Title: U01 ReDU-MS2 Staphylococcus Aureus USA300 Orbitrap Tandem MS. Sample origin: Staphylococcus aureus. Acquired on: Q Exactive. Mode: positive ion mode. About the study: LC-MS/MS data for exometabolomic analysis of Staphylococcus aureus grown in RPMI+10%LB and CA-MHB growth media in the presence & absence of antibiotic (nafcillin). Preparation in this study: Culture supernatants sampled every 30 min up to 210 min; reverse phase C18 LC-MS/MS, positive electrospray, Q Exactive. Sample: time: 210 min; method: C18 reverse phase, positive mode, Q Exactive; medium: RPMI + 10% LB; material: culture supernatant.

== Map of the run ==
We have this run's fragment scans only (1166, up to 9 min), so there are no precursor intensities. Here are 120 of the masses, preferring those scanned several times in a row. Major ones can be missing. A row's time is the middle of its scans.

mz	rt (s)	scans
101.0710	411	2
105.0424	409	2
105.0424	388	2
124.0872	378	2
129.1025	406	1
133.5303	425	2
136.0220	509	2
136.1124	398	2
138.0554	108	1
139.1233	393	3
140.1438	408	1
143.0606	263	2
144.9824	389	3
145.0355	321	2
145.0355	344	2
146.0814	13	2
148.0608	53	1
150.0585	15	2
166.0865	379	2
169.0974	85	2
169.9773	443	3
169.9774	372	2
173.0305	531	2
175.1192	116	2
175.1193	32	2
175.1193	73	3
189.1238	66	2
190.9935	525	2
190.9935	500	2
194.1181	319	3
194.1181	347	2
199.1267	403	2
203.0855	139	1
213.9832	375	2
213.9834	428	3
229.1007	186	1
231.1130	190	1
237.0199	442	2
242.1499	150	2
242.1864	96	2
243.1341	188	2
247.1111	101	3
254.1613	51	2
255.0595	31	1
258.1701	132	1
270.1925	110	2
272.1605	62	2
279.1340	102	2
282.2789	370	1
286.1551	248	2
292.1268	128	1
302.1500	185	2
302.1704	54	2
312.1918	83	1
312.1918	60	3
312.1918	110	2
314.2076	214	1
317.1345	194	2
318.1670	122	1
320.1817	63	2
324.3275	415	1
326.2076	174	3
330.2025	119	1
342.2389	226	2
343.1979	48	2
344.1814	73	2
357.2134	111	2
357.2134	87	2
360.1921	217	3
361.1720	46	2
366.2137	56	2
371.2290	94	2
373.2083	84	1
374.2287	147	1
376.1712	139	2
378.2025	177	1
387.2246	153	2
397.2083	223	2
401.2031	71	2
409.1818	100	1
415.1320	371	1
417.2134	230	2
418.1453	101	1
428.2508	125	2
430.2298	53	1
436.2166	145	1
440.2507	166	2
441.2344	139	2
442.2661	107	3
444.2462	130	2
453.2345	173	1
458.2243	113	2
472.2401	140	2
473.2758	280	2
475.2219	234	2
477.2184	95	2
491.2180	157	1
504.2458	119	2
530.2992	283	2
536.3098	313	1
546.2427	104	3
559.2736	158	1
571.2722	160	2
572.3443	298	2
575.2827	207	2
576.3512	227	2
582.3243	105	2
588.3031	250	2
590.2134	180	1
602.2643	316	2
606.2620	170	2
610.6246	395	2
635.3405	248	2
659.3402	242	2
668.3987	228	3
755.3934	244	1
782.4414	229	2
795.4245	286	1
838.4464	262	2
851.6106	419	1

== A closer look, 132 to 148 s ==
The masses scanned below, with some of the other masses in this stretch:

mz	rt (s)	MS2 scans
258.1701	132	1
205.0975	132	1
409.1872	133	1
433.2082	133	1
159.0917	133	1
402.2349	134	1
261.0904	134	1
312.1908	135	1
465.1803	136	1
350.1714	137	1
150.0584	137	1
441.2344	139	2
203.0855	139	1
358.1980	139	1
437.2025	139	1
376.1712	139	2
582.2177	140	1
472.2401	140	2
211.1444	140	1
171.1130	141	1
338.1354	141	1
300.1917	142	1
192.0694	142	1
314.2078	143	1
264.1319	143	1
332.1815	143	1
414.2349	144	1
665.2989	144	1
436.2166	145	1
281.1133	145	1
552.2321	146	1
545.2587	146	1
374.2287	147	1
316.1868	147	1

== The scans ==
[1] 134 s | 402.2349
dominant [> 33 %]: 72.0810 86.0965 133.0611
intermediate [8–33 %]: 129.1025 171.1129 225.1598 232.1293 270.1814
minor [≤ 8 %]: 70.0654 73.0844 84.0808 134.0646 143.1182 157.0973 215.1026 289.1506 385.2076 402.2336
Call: Assigned product ions: 133.0611 C4H9N2O3+, 72.0810 C4H10N+. Ion C17H32N5O6+, likely [M+H]+ of C17H31N5O6; structure open.
Structure candidates for C17H31N5O6 [M+H]+, most likely first: CCC(C)C(N)C(=O)NCC(=O)NC(C(=O)NC(CC(N)=O)C(=O)O)C(C)C (in silico) 0.10 | CC(C)CC(N)C(=O)NCC(=O)NC(C(=O)NC(CC(N)=O)C(=O)O)C(C)C (in silico) 0.06 | not listed 0.84

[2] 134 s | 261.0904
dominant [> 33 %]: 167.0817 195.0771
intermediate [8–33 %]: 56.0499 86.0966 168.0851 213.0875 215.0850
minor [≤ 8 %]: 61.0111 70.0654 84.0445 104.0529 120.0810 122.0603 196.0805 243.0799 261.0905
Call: Fragment formulas: 213.0875 C9H13N2O4+, 195.0771 C9H11N2O3+, 167.0817 C8H11N2O2+. Ion C10H17N2O4S+, likely [M+H]+ of C10H16N2O4S; structure open.
Structure candidates for C10H16N2O4S [M+H]+, most likely first: CSCCC1NC(=O)C(CCC(=O)O)NC1=O (in silico) 0.17 | not listed 0.83

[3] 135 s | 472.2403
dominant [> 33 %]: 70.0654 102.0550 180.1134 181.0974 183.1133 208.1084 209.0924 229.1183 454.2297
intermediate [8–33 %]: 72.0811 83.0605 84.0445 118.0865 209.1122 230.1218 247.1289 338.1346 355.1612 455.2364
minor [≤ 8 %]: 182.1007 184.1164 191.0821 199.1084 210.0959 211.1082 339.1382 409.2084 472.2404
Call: Fragments: 229.1183 C10H17N2O4+, 102.0550 C4H8NO2+, 70.0654 C4H8N+. Ion C20H34N5O8+, likely [M+H]+ of C20H33N5O8; structure open.
Structure candidates for C20H33N5O8 [M+H]+, most likely first: CC(C)C(NC(=O)C(CCC(=O)O)NC(=O)C1CCCN1C(=O)C(N)CCC(N)=O)C(=O)O (in silico) 0.12 | not listed 0.88

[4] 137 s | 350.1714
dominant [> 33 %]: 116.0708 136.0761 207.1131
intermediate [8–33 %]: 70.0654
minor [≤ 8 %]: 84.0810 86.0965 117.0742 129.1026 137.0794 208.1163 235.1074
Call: Fragments: 207.1131 C11H15N2O2+, 136.0761 C8H10NO+, 116.0708 C5H10NO2+, 70.0654 C4H8N+. Tentatively Ala-Tyr-Pro, CC(N)C(=O)NC(Cc1ccc(O)cc1)C(=O)N1CCCC1C(=O)O or a related isomer (C17H23N3O5, [M+H]+). Class: Carboxylic acids and derivatives.
Structure candidates for C17H23N3O5 [M+H]+, most likely first: Ala-Tyr-Pro, CC(N)C(=O)NC(Cc1ccc(O)cc1)C(=O)N1CCCC1C(=O)O 0.27 | Tyr-Ala-Pro, CC(NC(=O)C(N)Cc1ccc(O)cc1)C(=O)N1CCCC1C(=O)O 0.14 | not listed 0.59

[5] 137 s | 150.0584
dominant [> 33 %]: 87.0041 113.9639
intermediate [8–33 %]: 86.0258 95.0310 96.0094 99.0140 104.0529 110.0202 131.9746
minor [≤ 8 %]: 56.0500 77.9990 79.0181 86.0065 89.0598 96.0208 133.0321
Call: Assigned ions: 104.0529 C4H10NS+, 56.0500 C3H6N+. The ion is C5H12NO2S+. Much of the strong signal is not assigned to this ion.

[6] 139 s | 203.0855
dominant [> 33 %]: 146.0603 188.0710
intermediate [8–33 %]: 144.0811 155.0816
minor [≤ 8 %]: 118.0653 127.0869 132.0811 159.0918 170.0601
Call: Mass differences fit CH4S to 155.0816. Ion formula probably C8H15N2O2S+. The call may need more than this one scan. Much of the strong signal is not assigned to this ion.

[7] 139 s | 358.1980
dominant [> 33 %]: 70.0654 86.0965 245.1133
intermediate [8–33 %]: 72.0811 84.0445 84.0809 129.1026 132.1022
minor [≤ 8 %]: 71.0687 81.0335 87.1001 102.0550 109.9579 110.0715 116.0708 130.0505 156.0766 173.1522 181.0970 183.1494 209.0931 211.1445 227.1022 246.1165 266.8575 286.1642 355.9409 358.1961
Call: By mass alone: 132.1022 C6H14NO2+, 129.1026 C6H13N2O+, 86.0965 C5H12N+, 84.0445 C4H6NO+, 70.0654 C4H8N+. Often a marker: 86.0965 (leucine or isoleucine immonium), 84.0445 (glutamate or glutamine fragment), 70.0654 (proline immonium); isomers are possible. Formula candidates: C16H28N3O6+ 0.20.

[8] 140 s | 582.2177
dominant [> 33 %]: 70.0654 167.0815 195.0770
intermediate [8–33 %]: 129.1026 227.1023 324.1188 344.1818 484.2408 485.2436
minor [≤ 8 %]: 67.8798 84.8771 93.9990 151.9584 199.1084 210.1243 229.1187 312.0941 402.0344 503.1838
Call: Ion C21H37N5O12P+, likely [M+H]+ of C21H36N5O12P; structure open.

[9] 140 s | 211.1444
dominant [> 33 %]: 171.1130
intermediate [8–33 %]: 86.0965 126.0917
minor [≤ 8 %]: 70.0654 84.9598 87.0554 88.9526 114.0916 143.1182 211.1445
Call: Peaks explained: 171.1130 C8H15N2O2+, 126.0917 C7H12NO+. Ion formula probably C11H19N2O2+.

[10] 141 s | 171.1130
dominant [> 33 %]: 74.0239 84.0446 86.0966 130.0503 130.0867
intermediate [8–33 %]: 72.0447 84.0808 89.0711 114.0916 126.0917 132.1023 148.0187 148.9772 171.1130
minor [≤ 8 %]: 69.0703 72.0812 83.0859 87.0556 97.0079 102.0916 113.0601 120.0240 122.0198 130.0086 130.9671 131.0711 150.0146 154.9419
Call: Fragment formulas: 130.0867 C6H12NO2+, 86.0966 C5H12N+, 84.0446 C4H6NO+, 74.0239 C2H4NO2+. The ion is C8H15N2O2+.

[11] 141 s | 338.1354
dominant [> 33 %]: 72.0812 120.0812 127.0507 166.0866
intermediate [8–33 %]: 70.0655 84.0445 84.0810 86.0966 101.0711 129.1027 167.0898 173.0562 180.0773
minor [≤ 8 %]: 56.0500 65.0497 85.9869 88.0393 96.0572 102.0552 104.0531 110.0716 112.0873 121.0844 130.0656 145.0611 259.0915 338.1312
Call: Peaks explained: 166.0866 C9H12NO2+, 129.1027 C6H13N2O+, 127.0507 C5H7N2O2+, 120.0812 C8H10N+, 72.0812 C4H10N+, 70.0655 C4H8N+. The ion is C15H20N3O6+.

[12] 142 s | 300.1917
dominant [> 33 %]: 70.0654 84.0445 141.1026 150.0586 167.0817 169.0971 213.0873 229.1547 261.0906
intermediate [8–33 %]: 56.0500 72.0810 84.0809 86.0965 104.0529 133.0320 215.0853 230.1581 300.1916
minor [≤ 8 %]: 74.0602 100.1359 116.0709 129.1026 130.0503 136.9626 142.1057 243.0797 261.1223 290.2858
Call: Assigned ions: 229.1547 C11H21N2O3+, 167.0817 C8H11N2O2+, 70.0654 C4H8N+. Ion C14H26N3O4+, likely [M+H]+ of C14H25N3O4; structure open.
Structure candidates for C14H25N3O4 [M+H]+, most likely first: Ala-Pro-Ile, CCC(C)C(NC(=O)C1CCCN1C(=O)C(C)N)C(=O)O 0.07 | Ala-Pro-Leu, CC(C)CC(NC(=O)C1CCCN1C(=O)C(C)N)C(=O)O 0.03 | not listed 0.90

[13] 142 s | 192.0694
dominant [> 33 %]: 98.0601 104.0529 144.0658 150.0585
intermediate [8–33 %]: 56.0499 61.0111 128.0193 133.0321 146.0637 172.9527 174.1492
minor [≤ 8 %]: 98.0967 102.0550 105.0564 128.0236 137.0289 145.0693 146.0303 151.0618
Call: Peaks explained: 144.0658 C6H10NO3+, 104.0529 C4H10NS+. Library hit: N-acetyl-dl-methionine; C7H13NO3S; [M+H]+; CSCCC(NC(C)=O)C(=O)O. Alternative with the same formula: CCCC(=O)NC(CS)C(=O)O.

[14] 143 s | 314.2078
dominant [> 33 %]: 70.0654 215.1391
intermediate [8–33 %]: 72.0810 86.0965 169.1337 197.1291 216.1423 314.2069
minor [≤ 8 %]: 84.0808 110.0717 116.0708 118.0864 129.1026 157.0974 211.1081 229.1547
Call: Assigned product ions: 215.1391 C10H19N2O3+, 169.1337 C9H17N2O+, 72.0810 C4H10N+, 70.0654 C4H8N+. Ion C15H28N3O4+, likely [M+H]+ of C15H27N3O4; structure open.
Structure candidates for C15H27N3O4 [M+H]+, most likely first: Val-Pro-Val, CC(C)C(N)C(=O)N1CCCC1C(=O)NC(C(=O)O)C(C)C 0.22 | Pro-Val-Val, CC(C)C(NC(=O)C(NC(=O)C1CCCN1)C(C)C)C(=O)O 0.08 | Val-Val-Pro, CC(C)C(N)C(=O)NC(C(=O)N1CCCC1C(=O)O)C(C)C 0.06 | not listed 0.64

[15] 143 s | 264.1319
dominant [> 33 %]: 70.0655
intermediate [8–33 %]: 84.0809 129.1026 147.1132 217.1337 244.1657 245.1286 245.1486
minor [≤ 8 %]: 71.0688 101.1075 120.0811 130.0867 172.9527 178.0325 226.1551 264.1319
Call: Tentatively CC(C)CC1NC(=O)C(CCC(N)=O)NC1=O or a related isomer (C11H19N3O3, [M+Na]+). Another ion of the same compound would help confirm this.

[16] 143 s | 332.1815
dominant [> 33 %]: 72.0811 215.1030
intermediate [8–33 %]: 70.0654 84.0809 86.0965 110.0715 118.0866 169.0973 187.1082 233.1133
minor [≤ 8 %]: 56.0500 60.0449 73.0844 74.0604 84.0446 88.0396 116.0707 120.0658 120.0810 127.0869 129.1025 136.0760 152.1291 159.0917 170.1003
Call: Assigned ions: 215.1030 C9H15N2O4+, 187.1082 C8H15N2O3+, 72.0811 C4H10N+. Tentatively Val-Asp-Val, CC(C)C(N)C(=O)NC(CC(=O)O)C(=O)NC(C(=O)O)C(C)C or a related isomer (C14H25N3O6, [M+H]+).

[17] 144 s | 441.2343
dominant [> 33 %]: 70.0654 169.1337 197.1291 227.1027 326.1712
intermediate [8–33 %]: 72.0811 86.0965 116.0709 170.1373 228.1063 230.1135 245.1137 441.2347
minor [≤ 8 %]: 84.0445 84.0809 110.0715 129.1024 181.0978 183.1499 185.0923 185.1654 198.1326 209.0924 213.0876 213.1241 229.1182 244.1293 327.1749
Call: Ion C20H33N4O7+, likely [M+H]+ of C20H32N4O7; structure open.
Structure candidates for C20H32N4O7 [M+H]+, most likely first: CC(C)C(NC(=O)C1CCCN1)C(=O)NC(CCC(=O)O)C(=O)N1CCCC1C(=O)O (in silico) 0.22 | not listed 0.78

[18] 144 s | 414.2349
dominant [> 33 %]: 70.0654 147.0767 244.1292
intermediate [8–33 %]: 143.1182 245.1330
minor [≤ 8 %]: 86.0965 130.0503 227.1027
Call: Fragments: 244.1292 C10H18N3O4+, 70.0654 C4H8N+. Ion C18H32N5O6+, likely [M+H]+ of C18H31N5O6; structure open. Class: Polypeptides.
Structure candidates for C18H31N5O6 [M+H]+, most likely first: CC(C)CC(NC(=O)CN)C(=O)N1CCCC1C(=O)NC(CCC(N)=O)C(=O)O (in silico) 0.06 | CCC(C)C(NC(=O)CN)C(=O)N1CCCC1C(=O)NC(CCC(N)=O)C(=O)O (in silico) 0.05 | not listed 0.89

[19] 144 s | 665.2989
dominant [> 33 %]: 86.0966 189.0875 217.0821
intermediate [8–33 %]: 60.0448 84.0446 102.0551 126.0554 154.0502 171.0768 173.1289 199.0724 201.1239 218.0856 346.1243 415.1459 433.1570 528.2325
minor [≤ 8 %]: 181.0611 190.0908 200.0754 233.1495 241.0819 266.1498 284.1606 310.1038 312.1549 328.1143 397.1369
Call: Peaks explained: 217.0821 C8H13N2O5+, 189.0875 C7H13N2O4+. Ion C26H45N6O14+, likely [M+H]+ of C26H44N6O14; structure open. Class: Polypeptides.

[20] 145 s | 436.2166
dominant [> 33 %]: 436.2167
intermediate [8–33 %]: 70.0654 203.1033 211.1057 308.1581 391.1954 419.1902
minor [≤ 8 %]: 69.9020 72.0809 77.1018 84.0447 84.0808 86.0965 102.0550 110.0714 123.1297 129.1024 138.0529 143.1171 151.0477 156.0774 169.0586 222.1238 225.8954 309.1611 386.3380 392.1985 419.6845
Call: Comes out with scan 18, and the two masses fit one molecule, C18H31N5O6, as [M+H]+ there and [M+Na]+ here. So this ion is probably C18H31N5NaO6+.

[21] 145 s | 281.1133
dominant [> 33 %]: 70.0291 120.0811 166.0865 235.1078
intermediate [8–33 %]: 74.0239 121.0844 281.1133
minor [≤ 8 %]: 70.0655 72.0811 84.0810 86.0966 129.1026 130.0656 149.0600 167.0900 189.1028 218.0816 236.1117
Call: Mass differences fit CH2O2 to 235.1078. Peaks explained: 235.1078 C12H15N2O3+, 189.1028 C11H13N2O+, 166.0865 C9H12NO2+, 120.0811 C8H10N+, 74.0239 C2H4NO2+, 70.0291 C3H4NO+. [M+H]+ of C13H16N2O5; best candidate, uncertain: beta-aspartyl-phenylalanine, NC(CC(=O)NC(Cc1ccccc1)C(=O)O)C(=O)O.
Structure candidates for C13H16N2O5 [M+H]+, most likely first: beta-aspartyl-phenylalanine, NC(CC(=O)NC(Cc1ccccc1)C(=O)O)C(=O)O 0.62 | Asp-Phe, NC(CC(=O)O)C(=O)NC(Cc1ccccc1)C(=O)O 0.05 | not listed 0.33

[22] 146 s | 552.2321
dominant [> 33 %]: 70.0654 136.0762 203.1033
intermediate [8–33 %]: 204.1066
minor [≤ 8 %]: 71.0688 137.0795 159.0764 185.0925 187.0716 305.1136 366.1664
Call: Assigned ions: 203.1033 C8H15N2O4+, 136.0762 C8H10NO+, 70.0654 C4H8N+. Tentatively CC(NC(=O)C(N)CC(=O)O)C(=O)NC(Cc1ccc(O)cc1)C(=O)N1CCCC1C(=O)NC(CO)C(=O)O or a related isomer (C24H33N5O10, [M+H]+).
Structure candidates for C24H33N5O10 [M+H]+, most likely first: CC(NC(=O)C(N)CC(=O)O)C(=O)NC(Cc1ccc(O)cc1)C(=O)N1CCCC1C(=O)NC(CO)C(=O)O 0.24 | NCC(=O)NC(CCC(=O)O)C(=O)NC(Cc1ccc(O)cc1)C(=O)N1CCCC1C(=O)NC(CO)C(=O)O (in silico) 0.03 | not listed 0.73

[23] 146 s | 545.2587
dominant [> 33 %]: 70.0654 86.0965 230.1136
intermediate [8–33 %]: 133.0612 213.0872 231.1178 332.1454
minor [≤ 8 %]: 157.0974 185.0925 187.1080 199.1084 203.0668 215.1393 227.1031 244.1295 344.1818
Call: Fragments: 332.1454 C13H22N3O7+, 230.1136 C9H16N3O4+, 213.0872 C9H13N2O4+, 133.0612 C4H9N2O3+, 86.0965 C5H12N+, 70.0654 C4H8N+. Ion C22H37N6O10+, likely [M+H]+ of C22H36N6O10; structure open.

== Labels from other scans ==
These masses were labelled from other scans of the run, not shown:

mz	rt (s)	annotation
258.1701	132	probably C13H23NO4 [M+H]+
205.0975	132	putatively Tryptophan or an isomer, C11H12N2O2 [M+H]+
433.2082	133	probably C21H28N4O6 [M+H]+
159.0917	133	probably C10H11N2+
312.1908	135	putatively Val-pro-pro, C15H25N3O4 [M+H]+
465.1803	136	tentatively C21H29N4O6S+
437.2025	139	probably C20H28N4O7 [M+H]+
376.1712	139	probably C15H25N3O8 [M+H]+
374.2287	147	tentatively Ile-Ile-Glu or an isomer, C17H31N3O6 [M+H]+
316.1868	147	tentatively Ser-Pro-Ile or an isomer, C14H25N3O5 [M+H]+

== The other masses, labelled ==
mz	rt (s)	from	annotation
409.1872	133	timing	probably [2M+H]+ of the molecule that gives 205.0975 (putatively Tryptophan or an isomer)
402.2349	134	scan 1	probably C17H31N5O6 [M+H]+
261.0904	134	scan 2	probably C10H16N2O4S [M+H]+
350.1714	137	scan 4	tentatively Ala-Tyr-Pro or an isomer, C17H23N3O5 [M+H]+
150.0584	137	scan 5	probably C5H12NO2S+ (the spectrum may be mixed)
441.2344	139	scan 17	probably C20H32N4O7 [M+H]+
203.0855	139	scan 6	tentatively C8H15N2O2S+ (the spectrum may be mixed)
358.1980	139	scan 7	no label
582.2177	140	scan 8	probably C21H36N5O12P [M+H]+
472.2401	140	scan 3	probably C20H33N5O8 [M+H]+
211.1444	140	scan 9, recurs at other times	tentatively C11H19N2O2+ (perhaps background, or a peak's tail)
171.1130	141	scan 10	C8H15N2O2+
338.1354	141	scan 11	C15H20N3O6+
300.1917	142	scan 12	probably C14H25N3O4 [M+H]+
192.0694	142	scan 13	putatively N-acetyl-dl-methionine or an isomer, C7H13NO3S [M+H]+
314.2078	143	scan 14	probably C15H27N3O4 [M+H]+
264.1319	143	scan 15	tentatively CC(C)CC1NC(=O)C(CCC(N)=O)NC1=O or an isomer, C11H19N3O3 [M+Na]+
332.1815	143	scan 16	tentatively Val-Asp-Val or an isomer, C14H25N3O6 [M+H]+
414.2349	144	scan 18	probably C18H31N5O6 [M+H]+
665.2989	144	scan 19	probably C26H44N6O14 [M+H]+
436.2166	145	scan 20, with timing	probably [M+Na]+ of the molecule that gives 414.2349 (C18H31N5O6)
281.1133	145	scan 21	tentatively beta-aspartyl-phenylalanine, C13H16N2O5 [M+H]+
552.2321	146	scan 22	tentatively CC(NC(=O)C(N)CC(=O)O)C(=O)NC(Cc1ccc(O)cc1)C(=O)N1CCCC1C(=O)NC(CO)C(=O)O or an isomer, C24H33N5O10 [M+H]+
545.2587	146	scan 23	probably C22H36N6O10 [M+H]+

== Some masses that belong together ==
- At 132 s, 2 masses probably come from one molecule, putatively Tryptophan or an isomer (C11H12N2O2): 205.0975 [M+H]+ and 409.1872 [2M+H]+.
- At 144 s, 2 masses probably come from one molecule, C18H31N5O6: 414.2349 [M+H]+ and 436.2166 [M+Na]+.